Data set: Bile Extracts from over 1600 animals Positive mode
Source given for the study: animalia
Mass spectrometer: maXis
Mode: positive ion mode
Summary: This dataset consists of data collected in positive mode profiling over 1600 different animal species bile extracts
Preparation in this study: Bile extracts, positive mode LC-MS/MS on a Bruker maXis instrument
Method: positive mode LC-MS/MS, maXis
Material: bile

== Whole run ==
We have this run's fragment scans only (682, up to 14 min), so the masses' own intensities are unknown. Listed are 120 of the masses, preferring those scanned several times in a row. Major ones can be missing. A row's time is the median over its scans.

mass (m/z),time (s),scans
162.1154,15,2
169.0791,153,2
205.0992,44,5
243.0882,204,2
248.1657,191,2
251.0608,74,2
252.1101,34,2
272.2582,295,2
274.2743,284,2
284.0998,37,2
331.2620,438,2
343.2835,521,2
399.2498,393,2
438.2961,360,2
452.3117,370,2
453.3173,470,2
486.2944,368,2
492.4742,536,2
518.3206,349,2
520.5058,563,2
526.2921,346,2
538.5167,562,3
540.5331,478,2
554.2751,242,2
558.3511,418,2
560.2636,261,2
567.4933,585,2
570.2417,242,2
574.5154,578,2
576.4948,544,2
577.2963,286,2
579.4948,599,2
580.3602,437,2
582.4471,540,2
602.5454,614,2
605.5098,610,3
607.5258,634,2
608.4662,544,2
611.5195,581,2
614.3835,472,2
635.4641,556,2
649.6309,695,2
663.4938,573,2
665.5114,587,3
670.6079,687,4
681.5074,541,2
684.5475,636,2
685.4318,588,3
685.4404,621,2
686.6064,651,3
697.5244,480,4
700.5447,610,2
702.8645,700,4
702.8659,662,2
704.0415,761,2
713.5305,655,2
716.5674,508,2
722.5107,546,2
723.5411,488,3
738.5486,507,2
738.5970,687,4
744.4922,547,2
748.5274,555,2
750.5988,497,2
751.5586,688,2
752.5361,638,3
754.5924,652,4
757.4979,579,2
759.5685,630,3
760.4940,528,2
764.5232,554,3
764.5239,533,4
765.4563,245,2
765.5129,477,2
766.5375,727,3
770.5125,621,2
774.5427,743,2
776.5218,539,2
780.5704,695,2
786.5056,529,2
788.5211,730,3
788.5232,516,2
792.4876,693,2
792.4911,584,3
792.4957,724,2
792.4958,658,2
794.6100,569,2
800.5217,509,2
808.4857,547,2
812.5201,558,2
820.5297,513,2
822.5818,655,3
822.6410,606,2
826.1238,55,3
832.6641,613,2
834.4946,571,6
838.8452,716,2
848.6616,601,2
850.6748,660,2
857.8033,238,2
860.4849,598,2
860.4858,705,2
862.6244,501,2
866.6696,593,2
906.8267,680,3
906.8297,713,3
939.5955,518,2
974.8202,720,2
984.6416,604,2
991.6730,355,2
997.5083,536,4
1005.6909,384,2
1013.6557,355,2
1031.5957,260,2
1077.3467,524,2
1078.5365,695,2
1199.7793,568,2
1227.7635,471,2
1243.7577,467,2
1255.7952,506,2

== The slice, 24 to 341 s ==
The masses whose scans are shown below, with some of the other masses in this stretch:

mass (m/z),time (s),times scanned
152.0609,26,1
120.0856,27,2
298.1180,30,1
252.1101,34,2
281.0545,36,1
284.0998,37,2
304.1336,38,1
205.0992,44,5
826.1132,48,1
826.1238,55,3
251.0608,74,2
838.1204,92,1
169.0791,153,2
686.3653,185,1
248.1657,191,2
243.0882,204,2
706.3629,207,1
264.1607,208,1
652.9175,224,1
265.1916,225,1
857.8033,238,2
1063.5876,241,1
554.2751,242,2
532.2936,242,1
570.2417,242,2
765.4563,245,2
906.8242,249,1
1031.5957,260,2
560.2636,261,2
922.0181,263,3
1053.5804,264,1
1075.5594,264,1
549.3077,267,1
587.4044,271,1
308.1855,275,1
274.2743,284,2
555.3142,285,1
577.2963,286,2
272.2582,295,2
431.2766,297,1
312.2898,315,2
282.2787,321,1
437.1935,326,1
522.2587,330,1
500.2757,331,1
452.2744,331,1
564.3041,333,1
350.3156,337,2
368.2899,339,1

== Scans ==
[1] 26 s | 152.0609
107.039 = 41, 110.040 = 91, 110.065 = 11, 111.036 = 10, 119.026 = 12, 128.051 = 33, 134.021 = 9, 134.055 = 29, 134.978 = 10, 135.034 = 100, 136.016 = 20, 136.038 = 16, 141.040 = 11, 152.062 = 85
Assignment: Neutral losses: NH3 to 135.034, CH3NO to 107.039. No confident formula. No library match.

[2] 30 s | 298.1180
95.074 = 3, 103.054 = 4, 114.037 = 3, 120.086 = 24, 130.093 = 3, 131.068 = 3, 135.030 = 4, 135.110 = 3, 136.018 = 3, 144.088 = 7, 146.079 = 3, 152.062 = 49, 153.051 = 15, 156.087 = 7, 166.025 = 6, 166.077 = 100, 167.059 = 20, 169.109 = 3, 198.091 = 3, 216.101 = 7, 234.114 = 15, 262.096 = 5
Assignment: Neutral losses: C5H8O4 to 166.077, C6H10O4 to 152.062. No confident formula. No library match.

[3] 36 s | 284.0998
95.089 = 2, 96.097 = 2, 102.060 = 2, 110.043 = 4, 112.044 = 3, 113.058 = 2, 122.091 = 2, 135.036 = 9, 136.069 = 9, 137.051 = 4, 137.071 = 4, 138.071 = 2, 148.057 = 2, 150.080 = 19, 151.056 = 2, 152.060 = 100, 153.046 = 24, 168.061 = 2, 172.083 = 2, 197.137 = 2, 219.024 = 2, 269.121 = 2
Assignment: Best ion formula, uncertain: C10H14N5O5+. This scan alone may not settle the call. Some main peaks are unassigned, so the spectrum may be mixed.

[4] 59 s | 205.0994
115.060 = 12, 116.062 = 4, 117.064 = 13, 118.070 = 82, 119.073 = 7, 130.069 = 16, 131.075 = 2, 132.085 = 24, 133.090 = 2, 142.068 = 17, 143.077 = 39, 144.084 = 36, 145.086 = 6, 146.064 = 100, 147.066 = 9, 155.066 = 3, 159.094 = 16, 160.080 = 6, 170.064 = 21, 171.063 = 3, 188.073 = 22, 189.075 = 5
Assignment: C11H13N2O2+; most likely C11H12N2O2 as [M+H]+. No structure assigned. Some main peaks are unassigned, so the spectrum may be mixed.

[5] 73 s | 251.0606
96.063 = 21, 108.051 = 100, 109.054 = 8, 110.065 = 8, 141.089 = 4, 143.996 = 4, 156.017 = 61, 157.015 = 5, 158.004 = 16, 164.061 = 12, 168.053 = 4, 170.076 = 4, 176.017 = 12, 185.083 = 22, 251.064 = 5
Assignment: Best ion formula, uncertain: C10H11N4O2S+. This scan alone may not settle the call. Some main peaks are unassigned, so the spectrum may be mixed.

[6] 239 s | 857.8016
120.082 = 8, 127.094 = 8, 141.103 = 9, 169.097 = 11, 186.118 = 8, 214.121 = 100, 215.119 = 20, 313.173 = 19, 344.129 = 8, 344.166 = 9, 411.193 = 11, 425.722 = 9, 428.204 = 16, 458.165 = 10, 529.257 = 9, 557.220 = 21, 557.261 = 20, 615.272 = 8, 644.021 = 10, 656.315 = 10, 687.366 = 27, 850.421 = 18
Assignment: Small ions: 141.103 C7H13N2O+, 120.082 C8H10N+. No confident formula. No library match.

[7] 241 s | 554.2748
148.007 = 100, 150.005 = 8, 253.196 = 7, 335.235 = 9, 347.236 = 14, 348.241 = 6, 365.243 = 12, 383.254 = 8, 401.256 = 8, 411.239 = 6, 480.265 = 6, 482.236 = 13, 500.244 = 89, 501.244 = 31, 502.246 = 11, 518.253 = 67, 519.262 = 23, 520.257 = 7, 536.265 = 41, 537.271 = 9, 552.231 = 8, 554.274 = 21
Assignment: Tentatively CC(CC(O)C(=O)NCCS(=O)(=O)O)C1CCC2C3C(O)CC4CC(O)CCC4(C)C3CC(O)C12C or a related isomer (C26H45NO8S, [M+Na]+). (p = 0.51). Likely class: Steroids and steroid derivatives.
Peak formulas, by exact mass: 148.007 = C4H6NO3S+; 383.254 = C23H36NaO3+ (loss of C3H9NO5S); 480.265 = C22H42NO8S+ (loss of C4H3Na); 536.265 = C26H43NNaO7S+ (loss of H2O); 554.274 = precursor
Possible structures for C26H45NO8S [M+Na]+ (probability): CC(CC(O)C(=O)NCCS(=O)(=O)O)C1CCC2C3C(O)CC4CC(O)CCC4(C)C3CC(O)C12C 39%; CC(CC(O)C(=O)NCCS(=O)(=O)O)C1CC(O)C2C3C(O)CC4CC(O)CCC4(C)C3CCC12C 5%; something else 56%

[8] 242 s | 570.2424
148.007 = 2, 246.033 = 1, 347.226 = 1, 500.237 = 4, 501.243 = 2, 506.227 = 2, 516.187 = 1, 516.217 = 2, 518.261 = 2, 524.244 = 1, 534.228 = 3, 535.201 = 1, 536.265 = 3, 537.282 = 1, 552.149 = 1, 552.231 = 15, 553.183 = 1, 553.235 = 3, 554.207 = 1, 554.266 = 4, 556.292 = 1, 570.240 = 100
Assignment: Neutral losses: CH2O2 + H2O to 506.227. Ranked ion formulas (unconfirmed): C34H37NO5P+ 0.12. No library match.

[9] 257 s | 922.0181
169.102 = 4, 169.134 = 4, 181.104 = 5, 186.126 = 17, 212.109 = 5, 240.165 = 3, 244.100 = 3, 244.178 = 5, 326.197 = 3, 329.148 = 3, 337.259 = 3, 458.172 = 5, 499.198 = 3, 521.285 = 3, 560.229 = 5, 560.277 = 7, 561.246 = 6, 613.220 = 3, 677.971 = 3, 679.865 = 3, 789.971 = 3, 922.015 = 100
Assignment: Small ions: 169.134 C9H17N2O+, 169.102 C13H13+. No confident formula. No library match.

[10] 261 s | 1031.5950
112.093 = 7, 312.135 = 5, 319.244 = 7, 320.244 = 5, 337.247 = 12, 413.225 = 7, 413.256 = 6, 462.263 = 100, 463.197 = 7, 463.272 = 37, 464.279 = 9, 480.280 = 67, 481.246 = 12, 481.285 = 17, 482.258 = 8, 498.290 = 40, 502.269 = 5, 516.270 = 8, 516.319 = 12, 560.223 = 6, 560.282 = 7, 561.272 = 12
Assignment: Ion formula C52H91N2O14S2+; adduct and structure open. (p = 1.00). Likely class: Steroids and steroid derivatives.
Peak formulas, by exact mass: 337.247 = C19H33N2O3+; 462.263 = C29H36NO4+; 464.279 = C29H38NO4+

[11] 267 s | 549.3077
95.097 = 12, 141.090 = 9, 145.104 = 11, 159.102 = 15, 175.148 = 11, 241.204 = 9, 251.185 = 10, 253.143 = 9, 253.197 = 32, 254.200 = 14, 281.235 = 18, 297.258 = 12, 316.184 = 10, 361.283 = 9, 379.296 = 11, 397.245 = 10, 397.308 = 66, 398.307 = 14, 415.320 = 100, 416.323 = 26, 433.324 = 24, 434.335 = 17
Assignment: Ion formula C27H49O9S+; adduct and structure open. This scan alone may not settle the call. Some main peaks are unassigned, so the spectrum may be mixed.

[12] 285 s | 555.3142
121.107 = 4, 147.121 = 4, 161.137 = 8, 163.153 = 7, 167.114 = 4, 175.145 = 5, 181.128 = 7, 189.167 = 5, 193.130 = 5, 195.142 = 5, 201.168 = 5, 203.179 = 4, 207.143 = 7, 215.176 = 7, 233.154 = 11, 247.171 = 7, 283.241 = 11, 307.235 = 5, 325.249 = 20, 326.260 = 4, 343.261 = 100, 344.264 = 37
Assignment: Best ion formula, uncertain: C29H47O10+. This scan alone may not settle the call.

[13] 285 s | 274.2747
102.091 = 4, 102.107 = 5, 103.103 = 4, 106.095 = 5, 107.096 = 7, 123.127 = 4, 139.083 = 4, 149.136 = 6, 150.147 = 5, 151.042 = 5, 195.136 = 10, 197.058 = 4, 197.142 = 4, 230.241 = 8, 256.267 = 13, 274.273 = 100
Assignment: Ion formula C16H36NO2+; adduct and structure open. This scan alone may not settle the call.

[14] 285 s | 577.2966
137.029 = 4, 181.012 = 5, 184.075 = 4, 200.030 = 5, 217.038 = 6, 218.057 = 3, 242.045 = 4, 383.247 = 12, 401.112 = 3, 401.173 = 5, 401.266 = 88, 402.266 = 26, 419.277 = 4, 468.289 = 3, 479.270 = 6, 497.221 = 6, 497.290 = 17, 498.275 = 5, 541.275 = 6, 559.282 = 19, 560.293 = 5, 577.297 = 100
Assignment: Best ion formula, uncertain: C29H46NaO10+. (p = 0.77).
Peak formulas, by exact mass: 181.012 = C6H6NaO5+; 401.266 = C23H38NaO4+ (loss of C6H8O6); 497.290 = C28H42NaO6+ (loss of CH4O4); 577.297 = precursor

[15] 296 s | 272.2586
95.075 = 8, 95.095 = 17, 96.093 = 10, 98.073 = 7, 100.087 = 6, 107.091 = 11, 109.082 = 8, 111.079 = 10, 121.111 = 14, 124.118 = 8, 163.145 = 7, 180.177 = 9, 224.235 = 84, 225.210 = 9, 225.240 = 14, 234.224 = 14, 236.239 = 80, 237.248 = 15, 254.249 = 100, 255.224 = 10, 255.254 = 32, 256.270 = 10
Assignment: Ion formula C16H34NO2+; adduct and structure open. This scan alone may not settle the call.

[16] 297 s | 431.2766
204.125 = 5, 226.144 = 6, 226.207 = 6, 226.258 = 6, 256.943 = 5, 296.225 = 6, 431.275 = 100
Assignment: Best ion formula, uncertain: C24H40NaO5+. This scan alone may not settle the call.

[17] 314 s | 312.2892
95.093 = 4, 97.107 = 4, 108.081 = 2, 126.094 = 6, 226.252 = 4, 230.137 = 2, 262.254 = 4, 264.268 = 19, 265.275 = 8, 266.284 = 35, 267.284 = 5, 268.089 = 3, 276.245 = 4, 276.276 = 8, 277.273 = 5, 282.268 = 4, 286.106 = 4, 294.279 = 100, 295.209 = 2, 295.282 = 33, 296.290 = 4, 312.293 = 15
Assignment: Ion formula C19H38NO2+; adduct and structure open. (p = 1.00).
Peak formulas, by exact mass: 262.254 = C18H32N+; 264.268 = C18H34N+ (loss of CH4O2); 266.284 = C18H36N+ (loss of CH2O2); 294.279 = C19H36NO+ (loss of H2O); 312.293 = precursor

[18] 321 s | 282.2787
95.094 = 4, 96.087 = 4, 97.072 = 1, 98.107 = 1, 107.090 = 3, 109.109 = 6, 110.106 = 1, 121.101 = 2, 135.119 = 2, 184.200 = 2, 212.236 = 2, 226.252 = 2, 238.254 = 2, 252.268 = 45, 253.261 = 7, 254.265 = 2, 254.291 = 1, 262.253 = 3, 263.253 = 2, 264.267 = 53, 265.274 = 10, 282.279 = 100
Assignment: Ion formula C18H36NO+; adduct and structure open. This scan alone may not settle the call. (p = 0.98).
Peak formulas, by exact mass: 121.101 = C9H13+; 252.268 = C17H34N+ (loss of CH2O); 264.267 = C18H34N+ (loss of H2O); 282.279 = precursor

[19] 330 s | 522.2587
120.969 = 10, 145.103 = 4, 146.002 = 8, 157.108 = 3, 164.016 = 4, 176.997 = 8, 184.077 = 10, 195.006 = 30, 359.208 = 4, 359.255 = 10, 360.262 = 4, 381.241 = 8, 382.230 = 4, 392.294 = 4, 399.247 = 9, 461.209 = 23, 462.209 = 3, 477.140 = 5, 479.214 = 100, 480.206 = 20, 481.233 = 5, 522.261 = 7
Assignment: Ion formula C25H42NNaO7P+; adduct and structure open. (p = 0.98).
Peak formulas, by exact mass: 120.969 = C2H2O4P+; 184.077 = C12H10NO+; 359.255 = C21H36NaO3+ (loss of C4H6NO4P); 461.209 = C23H35NaO6P+ (loss of C2H7NO); 479.214 = C23H37NaO7P+ (loss of C2H5N); 522.261 = precursor

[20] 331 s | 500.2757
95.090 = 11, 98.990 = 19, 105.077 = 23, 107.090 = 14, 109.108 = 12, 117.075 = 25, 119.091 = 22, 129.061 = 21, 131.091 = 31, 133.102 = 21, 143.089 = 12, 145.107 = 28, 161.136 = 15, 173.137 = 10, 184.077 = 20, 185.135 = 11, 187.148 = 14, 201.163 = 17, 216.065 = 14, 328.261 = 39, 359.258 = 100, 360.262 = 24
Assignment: Ion formula C25H43NO7P+; adduct and structure open. This scan alone may not settle the call.

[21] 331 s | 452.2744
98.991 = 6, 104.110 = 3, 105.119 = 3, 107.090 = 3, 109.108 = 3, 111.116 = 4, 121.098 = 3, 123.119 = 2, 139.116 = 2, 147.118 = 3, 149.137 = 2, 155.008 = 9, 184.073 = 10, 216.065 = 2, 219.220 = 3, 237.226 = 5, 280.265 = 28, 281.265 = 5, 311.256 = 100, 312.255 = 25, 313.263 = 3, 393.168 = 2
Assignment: Ion formula C21H43NO7P+; adduct and structure open. (p = 0.99). Likely class: Glycerophospholipids.
Peak formulas, by exact mass: 184.073 = C5H15NO4P+; 280.265 = C18H34NO+ (loss of C3H9O6P); 311.256 = C19H35O3+ (loss of C2H8NO4P); 312.255 = C18H34NO3+ (loss of C3H9O4P)

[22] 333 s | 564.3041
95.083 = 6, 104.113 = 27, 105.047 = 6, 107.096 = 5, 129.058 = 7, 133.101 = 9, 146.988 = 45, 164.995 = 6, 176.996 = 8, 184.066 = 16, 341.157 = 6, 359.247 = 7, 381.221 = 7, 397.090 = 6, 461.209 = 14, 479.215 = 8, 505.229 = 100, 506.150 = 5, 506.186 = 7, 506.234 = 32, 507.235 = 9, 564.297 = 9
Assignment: Best ion formula, uncertain: C28H48NNaO7P+.

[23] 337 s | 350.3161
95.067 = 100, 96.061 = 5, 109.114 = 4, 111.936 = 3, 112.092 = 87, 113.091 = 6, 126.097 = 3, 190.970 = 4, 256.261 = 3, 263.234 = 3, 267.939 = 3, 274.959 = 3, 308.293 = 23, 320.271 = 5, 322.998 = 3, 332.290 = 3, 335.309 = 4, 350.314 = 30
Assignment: Best ion formula, uncertain: C21H40N3O+. This scan alone may not settle the call. Some main peaks are unassigned, so the spectrum may be mixed.

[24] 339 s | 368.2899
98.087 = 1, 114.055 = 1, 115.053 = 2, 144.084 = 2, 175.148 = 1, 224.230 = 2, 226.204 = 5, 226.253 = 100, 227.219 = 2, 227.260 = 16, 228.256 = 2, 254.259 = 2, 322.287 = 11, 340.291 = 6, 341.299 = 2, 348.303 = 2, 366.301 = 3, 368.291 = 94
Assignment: Neutral losses: CH2O2 to 322.287. Ranked ion formulas (unconfirmed): C20H38N3O3+ 0.78. If right, neutral C20H37N3O3, [M+H]+. If C20H38N3O3+: fragments: 322.287 C19H36N3O+, 226.253 C15H32N+. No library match.

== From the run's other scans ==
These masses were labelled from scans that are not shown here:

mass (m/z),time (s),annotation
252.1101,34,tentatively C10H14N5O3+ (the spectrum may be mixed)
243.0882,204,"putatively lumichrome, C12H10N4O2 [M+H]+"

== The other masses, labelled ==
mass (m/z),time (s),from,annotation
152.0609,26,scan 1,unknown
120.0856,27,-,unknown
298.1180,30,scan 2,unknown
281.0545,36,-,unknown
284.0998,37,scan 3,tentatively C10H14N5O5+ (the spectrum may be mixed)
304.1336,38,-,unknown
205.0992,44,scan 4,probably C11H12N2O2 [M+H]+ (the spectrum may be mixed)
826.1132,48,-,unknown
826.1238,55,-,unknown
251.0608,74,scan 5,tentatively C10H11N4O2S+ (the spectrum may be mixed)
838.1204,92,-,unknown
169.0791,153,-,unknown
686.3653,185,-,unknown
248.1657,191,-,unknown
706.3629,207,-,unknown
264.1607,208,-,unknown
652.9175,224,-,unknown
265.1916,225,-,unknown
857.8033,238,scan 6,unknown
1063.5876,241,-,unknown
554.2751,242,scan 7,"tentatively CC(CC(O)C(=O)NCCS(=O)(=O)O)C1CCC2C3C(O)CC4CC(O)CCC4(C)C3CC(O)C12C or an isomer, C26H45NO8S [M+Na]+"
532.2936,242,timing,probably [M+H]+ of the molecule that gives 554.2751 (C26H45NO8S)
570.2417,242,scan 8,unknown
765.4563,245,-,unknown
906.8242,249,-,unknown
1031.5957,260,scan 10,C52H91N2O14S2+
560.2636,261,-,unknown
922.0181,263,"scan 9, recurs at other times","unknown (perhaps background, or a peak's tail)"
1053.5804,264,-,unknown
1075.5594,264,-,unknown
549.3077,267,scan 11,probably C27H49O9S+ (the spectrum may be mixed)
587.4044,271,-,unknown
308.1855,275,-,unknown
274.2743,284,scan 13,probably C16H36NO2+
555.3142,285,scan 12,tentatively C29H47O10+
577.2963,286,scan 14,tentatively C29H46NaO10+
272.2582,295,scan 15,probably C16H34NO2+
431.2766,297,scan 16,tentatively C24H40NaO5+
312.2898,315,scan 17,C19H38NO2+
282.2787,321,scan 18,probably C18H36NO+
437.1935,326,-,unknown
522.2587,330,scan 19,C25H42NNaO7P+
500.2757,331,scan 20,probably C25H43NO7P+
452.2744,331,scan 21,C21H43NO7P+
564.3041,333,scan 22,tentatively C28H48NNaO7P+
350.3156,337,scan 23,tentatively C21H40N3O+ (the spectrum may be mixed)
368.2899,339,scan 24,unknown

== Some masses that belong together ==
- At 242 s, 2 masses probably come from one molecule, tentatively CC(CC(O)C(=O)NCCS(=O)(=O)O)C1CCC2C3C(O)CC4CC(O)CCC4(C)C3CC(O)C12C or an isomer (C26H45NO8S): 554.2751 [M+Na]+ and 532.2936 [M+H]+.